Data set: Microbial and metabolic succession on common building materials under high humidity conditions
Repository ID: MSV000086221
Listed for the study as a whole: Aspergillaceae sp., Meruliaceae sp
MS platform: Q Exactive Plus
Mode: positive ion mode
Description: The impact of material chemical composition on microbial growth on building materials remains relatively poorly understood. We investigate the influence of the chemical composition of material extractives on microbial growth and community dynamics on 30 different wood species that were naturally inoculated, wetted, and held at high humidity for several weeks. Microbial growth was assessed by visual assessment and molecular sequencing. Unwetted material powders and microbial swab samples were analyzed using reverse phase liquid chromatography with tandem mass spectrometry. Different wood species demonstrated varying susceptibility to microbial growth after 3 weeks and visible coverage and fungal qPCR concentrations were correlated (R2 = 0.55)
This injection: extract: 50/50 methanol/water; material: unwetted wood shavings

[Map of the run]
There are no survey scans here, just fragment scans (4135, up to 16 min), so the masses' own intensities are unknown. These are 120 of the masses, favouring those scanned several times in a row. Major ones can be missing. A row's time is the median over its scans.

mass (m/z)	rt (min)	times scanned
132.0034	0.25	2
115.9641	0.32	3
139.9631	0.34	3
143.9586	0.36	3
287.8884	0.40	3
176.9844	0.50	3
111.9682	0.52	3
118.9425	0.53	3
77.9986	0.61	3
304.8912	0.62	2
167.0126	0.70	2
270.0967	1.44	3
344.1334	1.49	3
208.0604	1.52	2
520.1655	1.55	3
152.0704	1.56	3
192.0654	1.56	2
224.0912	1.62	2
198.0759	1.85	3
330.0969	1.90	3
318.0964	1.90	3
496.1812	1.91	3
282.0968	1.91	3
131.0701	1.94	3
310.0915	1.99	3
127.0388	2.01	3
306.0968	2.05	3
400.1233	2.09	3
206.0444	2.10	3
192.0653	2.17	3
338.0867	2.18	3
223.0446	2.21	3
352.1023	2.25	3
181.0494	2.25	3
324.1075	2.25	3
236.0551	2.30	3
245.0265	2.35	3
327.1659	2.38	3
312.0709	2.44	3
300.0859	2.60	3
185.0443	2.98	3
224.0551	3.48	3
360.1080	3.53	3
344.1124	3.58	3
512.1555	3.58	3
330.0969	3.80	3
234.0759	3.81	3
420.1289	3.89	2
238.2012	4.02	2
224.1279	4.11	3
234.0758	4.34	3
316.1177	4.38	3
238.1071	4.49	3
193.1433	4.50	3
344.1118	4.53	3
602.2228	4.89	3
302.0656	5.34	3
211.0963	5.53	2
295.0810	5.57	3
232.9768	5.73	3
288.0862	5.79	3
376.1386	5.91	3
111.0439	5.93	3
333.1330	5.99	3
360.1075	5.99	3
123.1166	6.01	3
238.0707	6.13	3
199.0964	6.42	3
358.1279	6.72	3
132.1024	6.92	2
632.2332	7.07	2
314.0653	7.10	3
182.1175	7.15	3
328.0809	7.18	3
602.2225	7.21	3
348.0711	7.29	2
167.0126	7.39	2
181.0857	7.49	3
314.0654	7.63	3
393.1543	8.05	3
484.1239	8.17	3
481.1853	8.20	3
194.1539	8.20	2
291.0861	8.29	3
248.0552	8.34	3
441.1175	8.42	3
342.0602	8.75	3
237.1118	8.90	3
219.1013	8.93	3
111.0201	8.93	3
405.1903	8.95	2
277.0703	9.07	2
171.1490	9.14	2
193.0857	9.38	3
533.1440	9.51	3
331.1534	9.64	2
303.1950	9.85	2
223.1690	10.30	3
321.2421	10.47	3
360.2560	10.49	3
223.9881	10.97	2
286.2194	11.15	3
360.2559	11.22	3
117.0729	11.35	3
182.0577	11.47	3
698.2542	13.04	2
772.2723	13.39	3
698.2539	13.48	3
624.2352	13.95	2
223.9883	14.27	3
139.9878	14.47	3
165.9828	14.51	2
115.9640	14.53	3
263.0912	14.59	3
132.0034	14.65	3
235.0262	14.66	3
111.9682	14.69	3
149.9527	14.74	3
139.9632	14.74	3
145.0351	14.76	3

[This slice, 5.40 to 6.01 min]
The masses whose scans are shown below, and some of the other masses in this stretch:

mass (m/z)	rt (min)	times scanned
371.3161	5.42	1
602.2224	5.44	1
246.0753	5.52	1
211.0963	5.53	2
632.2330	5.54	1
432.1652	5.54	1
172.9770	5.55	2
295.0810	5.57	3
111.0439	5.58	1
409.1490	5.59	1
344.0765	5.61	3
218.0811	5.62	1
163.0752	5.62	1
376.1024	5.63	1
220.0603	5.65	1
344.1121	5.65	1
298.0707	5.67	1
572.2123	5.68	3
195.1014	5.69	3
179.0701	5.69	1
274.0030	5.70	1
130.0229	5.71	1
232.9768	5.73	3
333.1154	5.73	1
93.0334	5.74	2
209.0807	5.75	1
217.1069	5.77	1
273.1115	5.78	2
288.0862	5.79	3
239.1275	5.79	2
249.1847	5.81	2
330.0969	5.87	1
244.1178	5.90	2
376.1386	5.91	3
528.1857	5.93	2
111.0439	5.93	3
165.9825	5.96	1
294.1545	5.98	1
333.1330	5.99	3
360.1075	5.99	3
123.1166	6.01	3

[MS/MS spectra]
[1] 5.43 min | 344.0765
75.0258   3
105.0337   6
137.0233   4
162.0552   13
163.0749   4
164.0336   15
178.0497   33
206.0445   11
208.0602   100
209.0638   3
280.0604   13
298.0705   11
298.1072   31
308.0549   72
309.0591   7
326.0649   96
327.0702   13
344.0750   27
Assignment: Ion C17H14NO7+, likely [M+H]+ of C17H13NO7; structure open. Estimated probability 0.89.
Peaks:
- 105.0337 = C7H5O+
- 162.0552 = C9H8NO2+
- 164.0336 = C8H6NO3+
- 178.0497 = C9H8NO3+
- 206.0445 = C10H8NO4+
- 208.0602 = C10H10NO4+
- 280.0604 = C16H10NO4+ (loss of CH2O2 + H2O)
- 298.0705 = C16H12NO5+ (loss of CH2O2)
- 308.0549 = C17H10NO5+ (loss of 2 H2O)
- 326.0649 = C17H12NO6+ (loss of H2O)
- 344.0750 = precursor

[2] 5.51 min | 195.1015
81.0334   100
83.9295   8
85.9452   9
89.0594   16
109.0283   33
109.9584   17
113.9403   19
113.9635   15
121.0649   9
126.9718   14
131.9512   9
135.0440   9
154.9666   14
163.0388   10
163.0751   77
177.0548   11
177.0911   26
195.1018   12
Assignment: Ion C11H15O3+, likely [M+H]+ of C11H14O3; structure open. Estimated probability 0.91.
Peaks:
- 81.0334 = C5H5O+
- 109.0283 = C6H5O2+ (loss of C5H10O)
- 121.0649 = C8H9O+ (loss of C3H6O2)
- 135.0440 = C8H7O2+ (loss of C3H8O)
- 163.0751 = C10H11O2+ (loss of CH4O)
- 177.0911 = C11H13O2+ (loss of H2O)
- 195.1018 = precursor

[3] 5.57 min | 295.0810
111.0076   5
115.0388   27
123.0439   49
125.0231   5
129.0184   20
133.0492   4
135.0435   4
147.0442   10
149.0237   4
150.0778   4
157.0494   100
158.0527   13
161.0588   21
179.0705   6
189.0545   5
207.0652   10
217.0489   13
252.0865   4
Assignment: The ion is C14H15O7+. Estimated probability 0.99.
Peaks:
- 111.0076 = C5H3O3+
- 115.0388 = C5H7O3+
- 123.0439 = C7H7O2+
- 125.0231 = C6H5O3+
- 129.0184 = C5H5O4+
- 133.0492 = C5H9O4+
- 147.0442 = C9H7O2+
- 157.0494 = C7H9O4+
- 161.0588 = C10H9O2+
- 179.0705 = C10H11O3+
- 189.0545 = C11H9O3+
- 207.0652 = C11H11O4+ (loss of C3H4O3)
- 217.0489 = C12H9O4+ (loss of C2H6O3)

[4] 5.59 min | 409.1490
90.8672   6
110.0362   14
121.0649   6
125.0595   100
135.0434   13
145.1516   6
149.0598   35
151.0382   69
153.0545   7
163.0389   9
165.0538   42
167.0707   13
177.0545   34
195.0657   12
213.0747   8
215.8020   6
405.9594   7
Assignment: Ion C20H25O9+, likely [M+H]+ of C20H24O9; structure open. Estimated probability 0.86.
Peaks:
- 110.0362 = C6H6O2+•
- 121.0649 = C8H9O+
- 125.0595 = C7H9O2+
- 135.0434 = C8H7O2+
- 149.0598 = C9H9O2+
- 151.0382 = C8H7O3+
- 153.0545 = C8H9O3+
- 163.0389 = C9H7O3+
- 165.0538 = C9H9O3+
- 167.0707 = C9H11O3+
- 177.0545 = C10H9O3+
- 195.0657 = C10H11O4+
- 213.0747 = C10H13O5+
Ranked candidates for C20H24O9 [M+H]+:
- 0.08 COc1cc(C(=O)C(CO)Oc2ccc(C(O)C(O)CO)cc2OC)ccc1O (in silico)
- 0.03 COc1cc(C(O)C(CO)Oc2c(OC)cc(C(=O)CO)cc2OC)ccc1O
- 0.89 other

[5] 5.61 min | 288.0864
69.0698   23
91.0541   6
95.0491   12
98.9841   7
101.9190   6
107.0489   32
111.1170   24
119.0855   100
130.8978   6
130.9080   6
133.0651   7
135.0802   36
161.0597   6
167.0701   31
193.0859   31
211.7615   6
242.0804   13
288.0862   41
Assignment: Best ion formula, uncertain: C15H14NO5+. Estimated probability 0.59.
Peaks:
- 69.0698 = C5H9+
- 91.0541 = C7H7+
- 95.0491 = C6H7O+
- 107.0489 = C7H7O+
- 119.0855 = C9H11+
- 133.0651 = C9H9O+
- 135.0802 = C9H11O+
- 161.0597 = C10H9O2+
- 167.0701 = C9H11O3+
- 242.0804 = C14H12NO3+ (loss of CH2O2)
- 288.0862 = precursor

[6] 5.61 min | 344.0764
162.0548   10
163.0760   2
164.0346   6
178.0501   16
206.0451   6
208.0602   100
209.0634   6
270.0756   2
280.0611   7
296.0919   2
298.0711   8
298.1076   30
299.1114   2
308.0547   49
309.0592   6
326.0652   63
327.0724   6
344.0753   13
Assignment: Ion C17H14NO7+, likely [M+H]+ of C17H13NO7; structure open. Estimated probability 0.89.
Peaks:
- 162.0548 = C9H8NO2+
- 164.0346 = C8H6NO3+
- 178.0501 = C9H8NO3+
- 206.0451 = C10H8NO4+
- 208.0602 = C10H10NO4+
- 280.0611 = C16H10NO4+ (loss of CH2O2 + H2O)
- 298.0711 = C16H12NO5+ (loss of CH2O2)
- 308.0547 = C17H10NO5+ (loss of 2 H2O)
- 326.0652 = C17H12NO6+ (loss of H2O)
- 344.0753 = precursor

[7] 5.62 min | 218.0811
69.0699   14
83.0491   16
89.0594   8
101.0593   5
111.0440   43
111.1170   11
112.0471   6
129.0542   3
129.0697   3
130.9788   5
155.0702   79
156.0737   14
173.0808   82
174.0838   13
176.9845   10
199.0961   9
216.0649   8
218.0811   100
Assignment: Best ion formula, uncertain: C12H12NO3+. This ion alone may not settle the call.

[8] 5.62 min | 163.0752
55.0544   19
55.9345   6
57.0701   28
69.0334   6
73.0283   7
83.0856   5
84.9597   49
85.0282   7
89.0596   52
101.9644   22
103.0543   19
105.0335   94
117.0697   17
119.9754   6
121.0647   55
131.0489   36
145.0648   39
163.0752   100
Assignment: The ion is C10H11O2+. May be an in-source fragment. Estimated probability 1.00.
Peaks:
- 55.0544 = C4H7+
- 69.0334 = C4H5O+ (loss of C6H6O)
- 73.0283 = C3H5O2+ (loss of C7H6)
- 85.0282 = C4H5O2+ (loss of C6H6)
- 103.0543 = C8H7+ (loss of C2H4O2)
- 105.0335 = C7H5O+ (loss of C3H6O)
- 117.0697 = C9H9+ (loss of CH2O2)
- 121.0647 = C8H9O+ (loss of C2H2O)
- 131.0489 = C9H7O+ (loss of CH4O)
- 145.0648 = C10H9O+ (loss of H2O)
- 163.0752 = precursor

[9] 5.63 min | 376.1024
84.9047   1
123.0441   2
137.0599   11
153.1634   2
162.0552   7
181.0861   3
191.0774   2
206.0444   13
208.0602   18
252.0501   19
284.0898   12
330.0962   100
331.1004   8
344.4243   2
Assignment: The ion is C18H18NO8+. Estimated probability 1.00.
Peaks:
- 137.0599 = C8H9O2+
- 162.0552 = C9H8NO2+
- 206.0444 = C10H8NO4+
- 208.0602 = C10H10NO4+
- 252.0501 = C11H10NO6+
- 330.0962 = C17H16NO6+ (loss of CH2O2)

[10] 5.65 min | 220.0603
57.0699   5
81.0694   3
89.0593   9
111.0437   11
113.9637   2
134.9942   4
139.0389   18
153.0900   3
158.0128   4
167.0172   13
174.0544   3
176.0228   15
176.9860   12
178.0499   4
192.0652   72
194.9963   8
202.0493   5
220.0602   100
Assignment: Best ion formula, uncertain: C11H10NO4+. Estimated probability 0.84.
Peaks:
- 111.0437 = C6H7O2+
- 139.0389 = C7H7O3+ (loss of C4H3NO)
- 178.0499 = C9H8NO3+ (loss of C2H2O)
- 192.0652 = C10H10NO3+ (loss of CO)
- 202.0493 = C11H8NO3+ (loss of H2O)
- 220.0602 = precursor
Ranked candidates for C11H9NO4 [M+H]+:
- 0.07 4-hydroxy-8-methoxyquinoline-2-carboxylic acid, COc1cccc2c(O)cc(C(=O)O)nc12
- 0.05 5,8-dihydroxy-2-(methylamino)naphthalene-1,4-dione, CNC1=CC(=O)c2c(O)ccc(O)c2C1=O
- 0.88 other

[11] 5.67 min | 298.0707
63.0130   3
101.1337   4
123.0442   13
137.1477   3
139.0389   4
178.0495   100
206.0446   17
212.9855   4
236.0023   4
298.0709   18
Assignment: Ion C16H12NO5+, likely [M+H]+ of C16H11NO5; structure open. Estimated probability 0.98.
Peaks:
- 123.0442 = C7H7O2+
- 178.0495 = C9H8NO3+
- 206.0446 = C10H8NO4+ (loss of C6H4O)
- 298.0709 = precursor
Ranked candidates for C16H11NO5 [M+H]+:
- 0.43 O=C(c1ccc(O)c(O)c1)c1nccc2cc(O)c(O)cc12
- 0.19 N#CC(=Cc1ccc(O)c(O)c1)C(=O)c1ccc(O)c(O)c1
- 0.38 other

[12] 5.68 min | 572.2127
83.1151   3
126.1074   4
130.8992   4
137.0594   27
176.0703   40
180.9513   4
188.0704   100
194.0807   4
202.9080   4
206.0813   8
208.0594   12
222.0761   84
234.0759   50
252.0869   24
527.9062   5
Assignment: Candidate ion formulas, none certain: C29H34NO11+, score 0.73. Under C29H34NO11+: peaks explained: 252.0869 C12H14NO5+, 234.0759 C12H12NO4+, 222.0761 C11H12NO4+, 208.0594 C10H10NO4+, 206.0813 C11H12NO3+, 194.0807 C10H12NO3+, 188.0704 C11H10NO2+, 176.0703 C10H10NO2+, 137.0594 C8H9O2+.

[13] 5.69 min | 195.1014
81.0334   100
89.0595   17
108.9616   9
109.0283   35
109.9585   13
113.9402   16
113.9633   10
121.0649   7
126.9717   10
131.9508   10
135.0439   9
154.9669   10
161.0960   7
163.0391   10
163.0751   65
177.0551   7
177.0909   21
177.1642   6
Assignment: Ion C11H15O3+, likely [M+H]+ of C11H14O3; structure open. Estimated probability 0.90.
Peaks:
- 81.0334 = C5H5O+
- 109.0283 = C6H5O2+ (loss of C5H10O)
- 121.0649 = C8H9O+ (loss of C3H6O2)
- 135.0439 = C8H7O2+ (loss of C3H8O)
- 163.0751 = C10H11O2+ (loss of CH4O)
- 177.0909 = C11H13O2+ (loss of H2O)

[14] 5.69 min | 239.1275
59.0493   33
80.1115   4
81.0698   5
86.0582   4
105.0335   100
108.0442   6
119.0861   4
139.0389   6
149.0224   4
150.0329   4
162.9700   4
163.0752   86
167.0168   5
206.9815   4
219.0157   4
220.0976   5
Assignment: Ion C13H19O4+, likely [M+H]+ of C13H18O4; structure open. Estimated probability 0.97.
Peaks:
- 59.0493 = C3H7O+
- 81.0698 = C6H9+
- 105.0335 = C7H5O+
- 139.0389 = C7H7O3+
- 163.0752 = C10H11O2+ (loss of C3H8O2)
Ranked candidates for C13H18O4 [M+H]+:
- 0.14 2-[2-(2-methoxyethoxy)ethoxy]-1-phenylethanone, COCCOCCOCC(=O)c1ccccc1
- 0.09 1-(2-hydroxypropoxy)propan-2-yl benzoate, CC(O)COCC(C)OC(=O)c1ccccc1
- 0.77 other

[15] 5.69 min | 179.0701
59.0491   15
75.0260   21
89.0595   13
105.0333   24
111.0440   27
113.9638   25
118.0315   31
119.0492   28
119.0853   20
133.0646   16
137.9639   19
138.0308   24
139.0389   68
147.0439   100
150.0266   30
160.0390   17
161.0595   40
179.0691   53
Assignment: The ion is C10H11O3+. Estimated probability 1.00.
Peaks:
- 59.0491 = C3H7O+
- 105.0333 = C7H5O+ (loss of C3H6O2)
- 111.0440 = C6H7O2+ (loss of C4H4O)
- 119.0492 = C8H7O+ (loss of C2H4O2)
- 133.0646 = C9H9O+ (loss of CH2O2)
- 138.0308 = C7H6O3+•
- 139.0389 = C7H7O3+ (loss of C3H4)
- 147.0439 = C9H7O2+ (loss of CH4O)
- 161.0595 = C10H9O2+ (loss of H2O)
- 179.0691 = precursor

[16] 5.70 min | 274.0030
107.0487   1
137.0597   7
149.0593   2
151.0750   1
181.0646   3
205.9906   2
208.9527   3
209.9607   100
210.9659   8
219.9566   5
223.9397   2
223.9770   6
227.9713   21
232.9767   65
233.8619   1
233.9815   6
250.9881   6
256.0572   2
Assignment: Reads as inorganic or metal-containing ion. Estimated probability 0.80.

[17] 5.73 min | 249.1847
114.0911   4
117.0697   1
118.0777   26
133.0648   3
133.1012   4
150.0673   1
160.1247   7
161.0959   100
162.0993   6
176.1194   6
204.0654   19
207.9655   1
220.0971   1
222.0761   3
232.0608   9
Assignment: Ion C16H25O2+, likely [M+H]+ of C16H24O2; structure open. Estimated probability 0.90.
Peaks:
- 118.0777 = C9H10+•
- 133.1012 = C10H13+
- 161.0959 = C11H13O+ (loss of C5H12O)

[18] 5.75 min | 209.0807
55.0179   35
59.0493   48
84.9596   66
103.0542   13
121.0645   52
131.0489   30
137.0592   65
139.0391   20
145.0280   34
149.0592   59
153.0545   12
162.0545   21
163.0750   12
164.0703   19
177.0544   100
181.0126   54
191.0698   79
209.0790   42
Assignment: The ion is C11H13O4+. Estimated probability 1.00.
Peaks:
- 55.0179 = C3H3O+
- 59.0493 = C3H7O+
- 103.0542 = C8H7+
- 121.0645 = C8H9O+ (loss of C3H4O3)
- 131.0489 = C9H7O+ (loss of C2H6O3)
- 137.0592 = C8H9O2+ (loss of C3H4O2)
- 139.0391 = C7H7O3+ (loss of C4H6O)
- 145.0280 = C9H5O2+
- 149.0592 = C9H9O2+ (loss of C2H4O2)
- 153.0545 = C8H9O3+ (loss of C3H4O)
- 163.0750 = C10H11O2+ (loss of CH2O2)
- 177.0544 = C10H9O3+ (loss of CH4O)
- 191.0698 = C11H11O3+ (loss of H2O)
- 209.0790 = precursor
Ranked candidates for C11H12O4 [M+H]+:
- 0.19 Sinapaldehyde, COc1cc(C=CC=O)cc(OC)c1O
- 0.06 Methyl ferulate, COC(=O)C=Cc1ccc(O)c(OC)c1
- 0.75 other

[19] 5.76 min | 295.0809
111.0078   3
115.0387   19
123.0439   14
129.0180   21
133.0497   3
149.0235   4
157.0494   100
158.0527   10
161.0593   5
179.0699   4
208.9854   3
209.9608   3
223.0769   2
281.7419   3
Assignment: Best ion formula, uncertain: C14H15O7+. Estimated probability 0.89.
Peaks:
- 115.0387 = C5H7O3+
- 123.0439 = C7H7O2+
- 129.0180 = C5H5O4+
- 149.0235 = C8H5O3+
- 157.0494 = C7H9O4+
- 161.0593 = C10H9O2+

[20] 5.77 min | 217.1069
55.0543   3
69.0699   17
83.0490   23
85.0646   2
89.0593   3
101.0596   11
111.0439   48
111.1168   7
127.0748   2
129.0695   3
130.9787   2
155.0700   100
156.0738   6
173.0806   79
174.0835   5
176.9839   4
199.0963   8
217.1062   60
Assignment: The ion is C10H17O5+. Estimated probability 0.99.
Peaks:
- 69.0699 = C5H9+
- 83.0490 = C5H7O+
- 101.0596 = C5H9O2+
- 111.0439 = C6H7O2+
- 111.1168 = C8H15+
- 155.0700 = C8H11O3+ (loss of C2H6O2)
- 173.0806 = C8H13O4+ (loss of C2H4O)
- 199.0963 = C10H15O4+ (loss of H2O)
- 217.1062 = precursor

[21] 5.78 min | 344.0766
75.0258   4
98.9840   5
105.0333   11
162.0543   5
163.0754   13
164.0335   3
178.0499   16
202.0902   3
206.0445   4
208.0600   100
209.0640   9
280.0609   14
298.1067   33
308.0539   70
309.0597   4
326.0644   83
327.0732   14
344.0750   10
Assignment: Ion C17H14NO7+, likely [M+H]+ of C17H13NO7; structure open. Estimated probability 0.90.
Peaks:
- 105.0333 = C7H5O+
- 162.0543 = C9H8NO2+
- 178.0499 = C9H8NO3+
- 206.0445 = C10H8NO4+
- 208.0600 = C10H10NO4+
- 280.0609 = C16H10NO4+ (loss of CH2O2 + H2O)
- 308.0539 = C17H10NO5+ (loss of 2 H2O)
- 326.0644 = C17H12NO6+ (loss of H2O)
- 327.0732 = C17H13NO6+•
- 344.0750 = precursor

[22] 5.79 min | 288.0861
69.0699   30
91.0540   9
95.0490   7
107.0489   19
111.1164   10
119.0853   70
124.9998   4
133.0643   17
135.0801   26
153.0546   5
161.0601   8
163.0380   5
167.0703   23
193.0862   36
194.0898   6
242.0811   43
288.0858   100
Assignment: Best ion formula, uncertain: C15H14NO5+. Estimated probability 0.59.
Peaks:
- 69.0699 = C5H9+
- 91.0540 = C7H7+
- 95.0490 = C6H7O+
- 107.0489 = C7H7O+
- 119.0853 = C9H11+
- 133.0643 = C9H9O+
- 135.0801 = C9H11O+
- 153.0546 = C8H9O3+
- 161.0601 = C10H9O2+
- 163.0380 = C9H7O3+
- 167.0703 = C9H11O3+
- 242.0811 = C14H12NO3+ (loss of CH2O2)
- 288.0858 = precursor

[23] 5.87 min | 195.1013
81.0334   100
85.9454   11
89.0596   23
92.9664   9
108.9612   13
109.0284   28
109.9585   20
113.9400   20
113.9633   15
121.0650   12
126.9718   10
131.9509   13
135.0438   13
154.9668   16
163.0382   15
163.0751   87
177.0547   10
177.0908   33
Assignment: Ion C11H15O3+, likely [M+H]+ of C11H14O3; structure open. Estimated probability 0.92.
Peaks:
- 81.0334 = C5H5O+
- 109.0284 = C6H5O2+ (loss of C5H10O)
- 121.0650 = C8H9O+ (loss of C3H6O2)
- 135.0438 = C8H7O2+ (loss of C3H8O)
- 163.0751 = C10H11O2+ (loss of CH4O)
- 177.0908 = C11H13O2+ (loss of H2O)

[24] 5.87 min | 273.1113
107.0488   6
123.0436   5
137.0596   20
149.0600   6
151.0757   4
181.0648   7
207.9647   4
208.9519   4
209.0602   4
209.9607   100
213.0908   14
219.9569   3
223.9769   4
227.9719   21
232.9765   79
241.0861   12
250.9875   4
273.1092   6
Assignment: Ion C16H17O4+, likely [M+H]+ of C16H16O4; structure open. Some main peaks are unassigned, so the spectrum may be mixed.

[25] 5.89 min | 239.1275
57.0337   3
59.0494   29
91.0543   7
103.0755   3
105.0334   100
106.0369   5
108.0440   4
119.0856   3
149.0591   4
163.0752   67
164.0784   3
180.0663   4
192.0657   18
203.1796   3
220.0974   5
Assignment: Ion C13H19O4+, likely [M+H]+ of C13H18O4; structure open. Estimated probability 0.97.
Peaks:
- 59.0494 = C3H7O+
- 91.0543 = C7H7+
- 105.0334 = C7H5O+
- 163.0752 = C10H11O2+ (loss of C3H8O2)
Ranked candidates for C13H18O4 [M+H]+:
- 0.14 2-[2-(2-methoxyethoxy)ethoxy]-1-phenylethanone, COCCOCCOCC(=O)c1ccccc1
- 0.09 1-(2-hydroxypropoxy)propan-2-yl benzoate, CC(O)COCC(C)OC(=O)c1ccccc1
- 0.77 other

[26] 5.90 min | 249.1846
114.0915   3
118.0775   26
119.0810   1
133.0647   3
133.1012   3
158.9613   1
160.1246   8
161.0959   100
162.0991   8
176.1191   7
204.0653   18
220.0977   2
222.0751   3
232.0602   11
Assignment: Ion C16H25O2+, likely [M+H]+ of C16H24O2; structure open. Estimated probability 0.90. Class: Organooxygen compounds.
Peaks:
- 118.0775 = C9H10+•
- 161.0959 = C11H13O+ (loss of C5H12O)

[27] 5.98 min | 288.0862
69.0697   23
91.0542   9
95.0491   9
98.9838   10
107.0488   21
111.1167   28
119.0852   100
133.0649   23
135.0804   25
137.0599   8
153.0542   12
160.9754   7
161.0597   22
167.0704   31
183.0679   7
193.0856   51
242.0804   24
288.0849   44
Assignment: Best ion formula, uncertain: C15H14NO5+. Estimated probability 0.59.
Peaks:
- 69.0697 = C5H9+
- 91.0542 = C7H7+
- 95.0491 = C6H7O+
- 107.0488 = C7H7O+
- 119.0852 = C9H11+
- 133.0649 = C9H9O+
- 135.0804 = C9H11O+
- 137.0599 = C8H9O2+
- 153.0542 = C8H9O3+
- 161.0597 = C10H9O2+
- 167.0704 = C9H11O3+
- 242.0804 = C14H12NO3+ (loss of CH2O2)
- 288.0849 = precursor

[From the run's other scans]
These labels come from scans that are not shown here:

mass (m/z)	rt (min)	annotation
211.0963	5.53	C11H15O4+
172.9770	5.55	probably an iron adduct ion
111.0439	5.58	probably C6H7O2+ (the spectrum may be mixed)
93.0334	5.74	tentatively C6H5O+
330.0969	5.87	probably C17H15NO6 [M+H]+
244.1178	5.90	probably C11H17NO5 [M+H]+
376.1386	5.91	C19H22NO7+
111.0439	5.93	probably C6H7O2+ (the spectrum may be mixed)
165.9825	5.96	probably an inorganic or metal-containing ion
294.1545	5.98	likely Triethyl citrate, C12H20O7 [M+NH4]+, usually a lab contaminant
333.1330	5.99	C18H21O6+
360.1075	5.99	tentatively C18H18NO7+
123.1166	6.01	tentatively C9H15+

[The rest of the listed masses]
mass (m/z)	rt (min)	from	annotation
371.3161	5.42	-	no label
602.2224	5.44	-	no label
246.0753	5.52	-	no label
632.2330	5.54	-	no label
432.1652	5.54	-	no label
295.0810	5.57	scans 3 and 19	C14H15O7+
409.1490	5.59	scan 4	probably C20H24O9 [M+H]+
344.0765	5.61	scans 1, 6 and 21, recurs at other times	probably C17H13NO7 [M+H]+ (perhaps background, or a peak's tail)
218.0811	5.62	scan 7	tentatively C12H12NO3+
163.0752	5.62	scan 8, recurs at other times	C10H11O2+ (perhaps background, or a peak's tail)
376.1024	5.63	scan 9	C18H18NO8+
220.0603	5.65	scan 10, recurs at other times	tentatively C11H10NO4+ (perhaps background, or a peak's tail)
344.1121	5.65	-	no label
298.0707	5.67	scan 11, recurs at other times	probably C16H11NO5 [M+H]+ (perhaps background, or a peak's tail)
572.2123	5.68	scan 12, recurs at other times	no label (perhaps background, or a peak's tail)
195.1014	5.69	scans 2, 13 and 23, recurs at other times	probably C11H14O3 [M+H]+ (perhaps background, or a peak's tail)
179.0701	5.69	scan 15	C10H11O3+
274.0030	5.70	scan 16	probably an inorganic or metal-containing ion
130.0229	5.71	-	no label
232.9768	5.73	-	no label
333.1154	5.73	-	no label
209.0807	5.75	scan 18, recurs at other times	C11H13O4+ (perhaps background, or a peak's tail)
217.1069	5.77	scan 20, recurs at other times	C10H17O5+ (perhaps background, or a peak's tail)
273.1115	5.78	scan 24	probably C16H16O4 [M+H]+ (the spectrum may be mixed)
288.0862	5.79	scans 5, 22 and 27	tentatively C15H14NO5+
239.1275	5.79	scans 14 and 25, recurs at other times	probably C13H18O4 [M+H]+ (perhaps background, or a peak's tail)
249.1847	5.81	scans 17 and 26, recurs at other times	probably C16H24O2 [M+H]+ (perhaps background, or a peak's tail)
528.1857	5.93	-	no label